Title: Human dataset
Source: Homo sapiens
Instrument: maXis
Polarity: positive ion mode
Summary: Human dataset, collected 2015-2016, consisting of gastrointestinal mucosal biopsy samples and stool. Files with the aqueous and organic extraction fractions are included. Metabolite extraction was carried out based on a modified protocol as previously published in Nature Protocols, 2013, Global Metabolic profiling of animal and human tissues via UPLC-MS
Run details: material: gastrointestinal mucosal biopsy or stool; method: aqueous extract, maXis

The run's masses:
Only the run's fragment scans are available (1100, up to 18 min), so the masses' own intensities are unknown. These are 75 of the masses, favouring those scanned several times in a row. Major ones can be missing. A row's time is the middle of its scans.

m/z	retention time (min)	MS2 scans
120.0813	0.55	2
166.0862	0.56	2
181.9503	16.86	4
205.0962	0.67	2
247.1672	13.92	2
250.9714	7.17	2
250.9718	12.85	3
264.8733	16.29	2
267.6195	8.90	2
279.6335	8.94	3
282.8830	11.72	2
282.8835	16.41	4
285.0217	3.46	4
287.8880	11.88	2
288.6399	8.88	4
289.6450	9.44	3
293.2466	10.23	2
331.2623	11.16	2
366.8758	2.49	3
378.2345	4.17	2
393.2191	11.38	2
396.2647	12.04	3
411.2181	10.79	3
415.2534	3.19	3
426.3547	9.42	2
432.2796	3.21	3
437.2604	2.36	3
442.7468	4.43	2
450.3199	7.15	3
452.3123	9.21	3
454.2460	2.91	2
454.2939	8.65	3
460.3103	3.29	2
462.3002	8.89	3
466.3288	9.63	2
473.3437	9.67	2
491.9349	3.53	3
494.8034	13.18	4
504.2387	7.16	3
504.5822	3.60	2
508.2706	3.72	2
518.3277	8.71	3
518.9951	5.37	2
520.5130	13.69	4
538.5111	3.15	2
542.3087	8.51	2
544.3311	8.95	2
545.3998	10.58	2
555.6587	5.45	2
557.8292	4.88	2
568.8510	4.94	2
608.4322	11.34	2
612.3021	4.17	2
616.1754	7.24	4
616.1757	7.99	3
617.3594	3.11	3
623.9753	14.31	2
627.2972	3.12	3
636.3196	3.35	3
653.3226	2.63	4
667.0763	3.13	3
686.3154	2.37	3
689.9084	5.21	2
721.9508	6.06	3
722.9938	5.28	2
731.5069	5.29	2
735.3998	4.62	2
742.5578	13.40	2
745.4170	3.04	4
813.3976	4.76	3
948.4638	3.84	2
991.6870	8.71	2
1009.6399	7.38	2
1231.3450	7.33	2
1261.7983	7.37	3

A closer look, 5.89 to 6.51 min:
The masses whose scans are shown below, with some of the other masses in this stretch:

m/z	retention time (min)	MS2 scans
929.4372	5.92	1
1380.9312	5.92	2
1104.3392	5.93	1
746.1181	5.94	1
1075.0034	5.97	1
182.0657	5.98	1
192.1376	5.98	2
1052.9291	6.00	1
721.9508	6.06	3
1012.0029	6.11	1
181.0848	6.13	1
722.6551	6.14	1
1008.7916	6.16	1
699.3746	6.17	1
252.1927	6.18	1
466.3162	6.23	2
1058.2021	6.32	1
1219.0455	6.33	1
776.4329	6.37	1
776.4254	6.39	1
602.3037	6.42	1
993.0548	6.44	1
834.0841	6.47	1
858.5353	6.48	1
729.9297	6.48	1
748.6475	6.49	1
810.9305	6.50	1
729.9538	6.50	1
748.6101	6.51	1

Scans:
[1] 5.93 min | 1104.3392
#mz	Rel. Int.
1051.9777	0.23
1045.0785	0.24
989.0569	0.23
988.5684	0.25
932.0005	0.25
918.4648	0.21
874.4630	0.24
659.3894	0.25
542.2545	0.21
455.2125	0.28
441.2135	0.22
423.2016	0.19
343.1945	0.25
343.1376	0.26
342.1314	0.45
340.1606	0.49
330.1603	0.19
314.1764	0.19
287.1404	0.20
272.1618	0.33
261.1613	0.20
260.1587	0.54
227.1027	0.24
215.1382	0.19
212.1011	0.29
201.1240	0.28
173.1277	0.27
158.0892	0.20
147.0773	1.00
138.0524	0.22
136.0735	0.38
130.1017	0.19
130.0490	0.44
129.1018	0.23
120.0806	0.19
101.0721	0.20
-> Small ions: 130.0490 C5H8NO3+, 120.0806 C8H10N+. Commonly read as 120.0806 (phenylalanine immonium), though other structures fit. Formula: undetermined. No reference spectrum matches.

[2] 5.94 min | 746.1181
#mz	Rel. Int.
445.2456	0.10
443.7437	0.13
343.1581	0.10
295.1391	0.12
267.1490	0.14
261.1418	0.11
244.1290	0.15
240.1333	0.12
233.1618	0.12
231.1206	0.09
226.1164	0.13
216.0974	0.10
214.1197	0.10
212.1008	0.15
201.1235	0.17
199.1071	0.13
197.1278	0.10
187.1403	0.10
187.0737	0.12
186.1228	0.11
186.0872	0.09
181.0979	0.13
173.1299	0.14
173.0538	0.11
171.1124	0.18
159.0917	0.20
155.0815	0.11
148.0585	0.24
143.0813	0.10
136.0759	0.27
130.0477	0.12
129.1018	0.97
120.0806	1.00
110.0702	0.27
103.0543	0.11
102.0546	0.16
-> Small ions: 136.0759 C8H10NO+, 120.0806 C8H10N+, 110.0702 C5H8N3+, 103.0543 C8H7+, 102.0546 C4H8NO2+. Commonly read as 136.0759 (tyrosine immonium), 120.0806 (phenylalanine immonium), 110.0702 (histidine immonium), though other structures fit. Formula: undetermined. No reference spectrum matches.

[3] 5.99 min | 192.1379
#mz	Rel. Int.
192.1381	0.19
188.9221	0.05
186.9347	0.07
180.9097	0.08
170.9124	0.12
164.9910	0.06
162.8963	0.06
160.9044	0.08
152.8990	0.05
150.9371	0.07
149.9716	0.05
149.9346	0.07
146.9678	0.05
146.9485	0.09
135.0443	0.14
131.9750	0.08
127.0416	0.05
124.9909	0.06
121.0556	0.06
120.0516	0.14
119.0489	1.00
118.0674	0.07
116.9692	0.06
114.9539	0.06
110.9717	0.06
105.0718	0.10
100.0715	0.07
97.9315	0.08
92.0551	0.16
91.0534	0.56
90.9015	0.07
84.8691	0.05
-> The ion is C12H18NO+. Estimated probability 1.00. Class: Benzene and substituted derivatives.
Assigned peaks:
91.0534 = C7H7+ (loss of C5H11NO)
119.0489 = C8H7O+ (loss of C4H11N)
192.1381 = C12H18NO+ precursor

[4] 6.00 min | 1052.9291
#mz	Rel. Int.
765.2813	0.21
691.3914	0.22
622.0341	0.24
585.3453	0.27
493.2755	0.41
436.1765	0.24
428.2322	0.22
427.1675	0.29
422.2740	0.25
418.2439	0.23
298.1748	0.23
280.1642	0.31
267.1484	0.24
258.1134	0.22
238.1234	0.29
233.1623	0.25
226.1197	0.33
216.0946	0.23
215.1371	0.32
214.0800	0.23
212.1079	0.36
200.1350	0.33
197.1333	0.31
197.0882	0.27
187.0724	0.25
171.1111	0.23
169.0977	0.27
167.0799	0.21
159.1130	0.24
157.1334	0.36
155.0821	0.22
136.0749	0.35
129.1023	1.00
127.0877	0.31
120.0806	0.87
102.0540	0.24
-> Small ions: 157.1334 C8H17N2O+, 120.0806 C8H10N+, 102.0540 C4H8NO2+. Commonly read as 120.0806 (phenylalanine immonium), though other structures fit. Formula: undetermined. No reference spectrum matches.

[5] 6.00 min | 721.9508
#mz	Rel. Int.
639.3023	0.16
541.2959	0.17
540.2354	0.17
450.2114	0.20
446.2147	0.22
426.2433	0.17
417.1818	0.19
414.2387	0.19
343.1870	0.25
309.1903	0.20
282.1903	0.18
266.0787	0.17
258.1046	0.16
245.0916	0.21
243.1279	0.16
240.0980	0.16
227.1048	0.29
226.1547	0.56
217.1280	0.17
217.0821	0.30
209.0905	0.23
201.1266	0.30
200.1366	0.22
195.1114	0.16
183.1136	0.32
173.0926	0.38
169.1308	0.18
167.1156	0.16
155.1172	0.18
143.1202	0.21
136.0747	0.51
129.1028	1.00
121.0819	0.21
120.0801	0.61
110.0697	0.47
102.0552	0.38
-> Small ions: 120.0801 C8H10N+, 102.0552 C4H8NO2+. Commonly read as 120.0801 (phenylalanine immonium), though other structures fit. Formula: undetermined. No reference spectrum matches.

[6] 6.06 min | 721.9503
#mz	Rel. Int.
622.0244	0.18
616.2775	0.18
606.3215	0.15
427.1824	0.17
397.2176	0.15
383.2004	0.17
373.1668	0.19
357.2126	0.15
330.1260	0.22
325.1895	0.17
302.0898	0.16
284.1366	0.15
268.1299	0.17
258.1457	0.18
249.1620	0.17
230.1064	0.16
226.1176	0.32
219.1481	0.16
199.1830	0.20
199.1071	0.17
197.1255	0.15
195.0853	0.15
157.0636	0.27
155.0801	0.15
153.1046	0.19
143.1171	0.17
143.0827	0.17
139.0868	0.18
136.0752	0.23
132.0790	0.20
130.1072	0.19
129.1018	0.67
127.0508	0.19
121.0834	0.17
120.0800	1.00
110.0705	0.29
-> Small ions: 139.0868 C7H11N2O+, 120.0800 C8H10N+, 110.0705 C5H8N3+. Commonly read as 120.0800 (phenylalanine immonium), 110.0705 (histidine immonium), though other structures fit. Formula: undetermined. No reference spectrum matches.

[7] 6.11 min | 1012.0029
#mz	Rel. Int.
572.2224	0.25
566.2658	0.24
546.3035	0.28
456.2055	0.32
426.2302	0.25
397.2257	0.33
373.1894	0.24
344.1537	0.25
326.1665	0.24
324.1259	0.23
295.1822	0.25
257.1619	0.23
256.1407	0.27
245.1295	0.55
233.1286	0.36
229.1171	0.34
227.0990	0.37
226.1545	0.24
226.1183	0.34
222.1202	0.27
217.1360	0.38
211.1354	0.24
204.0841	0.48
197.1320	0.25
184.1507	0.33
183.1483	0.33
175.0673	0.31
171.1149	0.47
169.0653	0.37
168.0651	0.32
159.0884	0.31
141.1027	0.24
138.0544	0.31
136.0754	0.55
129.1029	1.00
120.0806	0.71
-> Small ions: 168.0651 C8H10NO3+, 136.0754 C8H10NO+, 120.0806 C8H10N+. Commonly read as 136.0754 (tyrosine immonium), 120.0806 (phenylalanine immonium), though other structures fit. Formula: undetermined. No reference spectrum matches.

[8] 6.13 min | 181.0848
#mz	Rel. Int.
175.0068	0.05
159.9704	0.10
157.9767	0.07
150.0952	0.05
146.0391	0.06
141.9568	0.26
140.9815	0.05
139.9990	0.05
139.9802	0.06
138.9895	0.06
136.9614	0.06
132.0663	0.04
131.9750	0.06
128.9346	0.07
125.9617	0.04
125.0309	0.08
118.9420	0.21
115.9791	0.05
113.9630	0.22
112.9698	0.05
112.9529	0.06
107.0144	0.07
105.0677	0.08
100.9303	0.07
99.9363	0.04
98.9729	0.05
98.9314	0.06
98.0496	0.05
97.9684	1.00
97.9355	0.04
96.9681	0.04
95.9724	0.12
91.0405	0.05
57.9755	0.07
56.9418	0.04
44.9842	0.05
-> Tentative composition C10H13O3+. May be an in-source fragment. Much of the strong signal is not assigned to this ion.

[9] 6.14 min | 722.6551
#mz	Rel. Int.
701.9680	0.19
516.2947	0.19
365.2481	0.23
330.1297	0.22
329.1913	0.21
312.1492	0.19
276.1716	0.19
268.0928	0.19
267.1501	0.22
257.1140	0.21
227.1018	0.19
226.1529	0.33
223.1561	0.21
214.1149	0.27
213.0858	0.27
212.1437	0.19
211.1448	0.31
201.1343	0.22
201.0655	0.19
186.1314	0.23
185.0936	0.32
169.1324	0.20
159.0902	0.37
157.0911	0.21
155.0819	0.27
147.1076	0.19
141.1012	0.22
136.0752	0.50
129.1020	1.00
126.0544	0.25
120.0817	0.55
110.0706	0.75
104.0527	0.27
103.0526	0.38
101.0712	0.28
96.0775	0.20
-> Small ions: 159.0902 C10H11N2+, 110.0706 C5H8N3+, 101.0712 C4H9N2O+. Commonly read as 159.0902 (tryptophan immonium), 110.0706 (histidine immonium), though other structures fit. Formula: undetermined. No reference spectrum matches.

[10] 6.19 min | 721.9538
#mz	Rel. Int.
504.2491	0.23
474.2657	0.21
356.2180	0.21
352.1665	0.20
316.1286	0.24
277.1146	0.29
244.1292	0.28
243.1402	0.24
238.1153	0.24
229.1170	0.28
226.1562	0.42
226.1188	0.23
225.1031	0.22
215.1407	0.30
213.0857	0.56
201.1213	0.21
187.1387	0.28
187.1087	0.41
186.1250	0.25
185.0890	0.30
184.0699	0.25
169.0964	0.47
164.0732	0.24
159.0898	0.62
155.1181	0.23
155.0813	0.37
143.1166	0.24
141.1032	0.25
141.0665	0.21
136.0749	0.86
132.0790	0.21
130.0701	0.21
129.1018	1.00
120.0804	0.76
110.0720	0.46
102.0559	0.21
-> Small ions: 155.1181 C8H15N2O+, 120.0804 C8H10N+. Commonly read as 120.0804 (phenylalanine immonium), though other structures fit. Formula: undetermined. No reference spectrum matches.

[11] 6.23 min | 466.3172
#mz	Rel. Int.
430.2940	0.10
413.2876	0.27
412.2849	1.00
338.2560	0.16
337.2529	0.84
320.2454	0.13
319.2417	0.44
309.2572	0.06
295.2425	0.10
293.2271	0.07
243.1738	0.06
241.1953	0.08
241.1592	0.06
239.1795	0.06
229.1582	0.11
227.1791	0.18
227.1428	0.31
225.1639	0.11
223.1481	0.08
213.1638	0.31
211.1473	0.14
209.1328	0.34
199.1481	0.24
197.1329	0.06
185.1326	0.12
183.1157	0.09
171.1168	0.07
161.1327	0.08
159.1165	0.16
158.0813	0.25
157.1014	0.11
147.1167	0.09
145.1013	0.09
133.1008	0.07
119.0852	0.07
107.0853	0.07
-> Level 2: glycocholic acid | C26H43NO6 | [M+H]+ | C(CC(C)C1CCC2C3C(O)CC4CC(O)CCC4(C)C3CC(O)C12C)C(=O)NCC(=O)O.
Assigned peaks:
107.0853 = C8H11+
119.0852 = C9H11+
133.1008 = C10H13+
145.1013 = C11H13+
147.1167 = C11H15+
157.1014 = C12H13+
158.0813 = C7H12NO3+ from *C(C)CCC(=O)NCC(=O)O
159.1165 = C12H15+
161.1327 = C12H17+
171.1168 = C13H15+
183.1157 = C14H15+
185.1326 = C14H17+
199.1481 = C15H19+
209.1328 = C16H17+
211.1473 = C16H19+
213.1638 = C16H21+
223.1481 = C17H19+
225.1639 = C17H21+
227.1428 = C16H19O+
227.1791 = C17H23+
229.1582 = C16H21O+
239.1795 = C18H23+
241.1953 = C18H25+
243.1738 = C17H23O+
319.2417 = C24H31+
337.2529 = C24H33O+
412.2849 = C26H38NO3+ (loss of 3 H2O)

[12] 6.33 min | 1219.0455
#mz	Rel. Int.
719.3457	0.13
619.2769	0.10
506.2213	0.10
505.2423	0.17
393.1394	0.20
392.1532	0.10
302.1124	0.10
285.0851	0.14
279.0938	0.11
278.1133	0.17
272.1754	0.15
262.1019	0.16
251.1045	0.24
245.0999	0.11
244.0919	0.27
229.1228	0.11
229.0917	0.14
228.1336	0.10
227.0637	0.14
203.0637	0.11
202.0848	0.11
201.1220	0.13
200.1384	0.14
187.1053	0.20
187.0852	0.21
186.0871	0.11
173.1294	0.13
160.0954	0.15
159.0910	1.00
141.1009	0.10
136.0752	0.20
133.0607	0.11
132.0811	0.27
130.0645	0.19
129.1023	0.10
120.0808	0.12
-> Small ions: 159.0910 C10H11N2+, 132.0811 C9H10N+, 130.0645 C9H8N+, 120.0808 C8H10N+. Commonly read as 159.0910 (tryptophan immonium), 130.0645 (indole methylene), though other structures fit. Formula: undetermined. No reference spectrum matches.

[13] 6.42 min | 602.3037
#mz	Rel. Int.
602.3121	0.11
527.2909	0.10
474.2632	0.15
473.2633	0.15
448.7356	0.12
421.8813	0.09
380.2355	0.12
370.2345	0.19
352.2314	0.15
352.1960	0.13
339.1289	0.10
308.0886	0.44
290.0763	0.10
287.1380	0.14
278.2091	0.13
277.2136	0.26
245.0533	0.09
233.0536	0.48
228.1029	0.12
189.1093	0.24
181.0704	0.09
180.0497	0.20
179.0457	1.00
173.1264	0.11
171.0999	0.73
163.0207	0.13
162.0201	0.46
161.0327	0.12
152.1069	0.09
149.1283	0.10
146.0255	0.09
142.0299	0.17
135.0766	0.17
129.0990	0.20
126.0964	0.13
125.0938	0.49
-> Small ions: 152.1069 C9H14NO+. Formula: undetermined. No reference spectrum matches.

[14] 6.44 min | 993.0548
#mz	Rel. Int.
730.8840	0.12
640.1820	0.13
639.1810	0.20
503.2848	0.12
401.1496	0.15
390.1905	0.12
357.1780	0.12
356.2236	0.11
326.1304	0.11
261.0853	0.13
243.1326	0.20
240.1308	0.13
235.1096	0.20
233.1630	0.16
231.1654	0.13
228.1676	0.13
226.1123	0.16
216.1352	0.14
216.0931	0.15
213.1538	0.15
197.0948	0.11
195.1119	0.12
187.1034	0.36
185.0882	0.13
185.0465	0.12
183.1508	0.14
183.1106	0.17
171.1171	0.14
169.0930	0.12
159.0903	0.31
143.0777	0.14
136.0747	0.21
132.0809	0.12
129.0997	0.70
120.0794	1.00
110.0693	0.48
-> Small ions: 171.1171 C13H15+, 159.0903 C10H11N2+, 132.0809 C9H10N+, 120.0794 C8H10N+. Commonly read as 159.0903 (tryptophan immonium), 120.0794 (phenylalanine immonium), though other structures fit. Formula: undetermined. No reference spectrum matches.

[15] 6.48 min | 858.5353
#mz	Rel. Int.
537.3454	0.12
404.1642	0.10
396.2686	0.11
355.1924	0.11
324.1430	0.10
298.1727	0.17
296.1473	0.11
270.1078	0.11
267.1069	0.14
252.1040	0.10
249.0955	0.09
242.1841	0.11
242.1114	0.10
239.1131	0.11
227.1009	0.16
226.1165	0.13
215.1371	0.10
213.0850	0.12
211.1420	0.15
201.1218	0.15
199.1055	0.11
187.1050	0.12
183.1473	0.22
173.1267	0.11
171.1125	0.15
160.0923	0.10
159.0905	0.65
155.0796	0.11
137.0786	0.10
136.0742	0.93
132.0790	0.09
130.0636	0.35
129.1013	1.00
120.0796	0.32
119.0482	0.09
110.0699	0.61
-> Small ions: 159.0905 C10H11N2+, 120.0796 C8H10N+. Commonly read as 159.0905 (tryptophan immonium), 120.0796 (phenylalanine immonium), though other structures fit. Formula: undetermined. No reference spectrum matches.

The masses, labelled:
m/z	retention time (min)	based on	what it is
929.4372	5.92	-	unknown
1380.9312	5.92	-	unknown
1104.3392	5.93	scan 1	unknown
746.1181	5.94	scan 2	unknown
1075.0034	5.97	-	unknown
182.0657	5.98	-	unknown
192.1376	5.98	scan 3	C12H18NO+
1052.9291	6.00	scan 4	unknown
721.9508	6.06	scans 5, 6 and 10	unknown
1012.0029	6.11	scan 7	unknown
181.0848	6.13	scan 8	tentatively C10H13O3+ (the spectrum may be mixed)
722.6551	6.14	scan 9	unknown
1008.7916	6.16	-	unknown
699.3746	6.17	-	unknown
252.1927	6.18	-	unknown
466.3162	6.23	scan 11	putatively glycocholic acid, C26H43NO6 [M+H]+
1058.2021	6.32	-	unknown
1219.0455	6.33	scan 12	unknown
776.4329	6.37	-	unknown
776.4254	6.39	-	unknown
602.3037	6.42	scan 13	unknown
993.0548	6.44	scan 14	unknown
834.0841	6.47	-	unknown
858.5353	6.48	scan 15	unknown
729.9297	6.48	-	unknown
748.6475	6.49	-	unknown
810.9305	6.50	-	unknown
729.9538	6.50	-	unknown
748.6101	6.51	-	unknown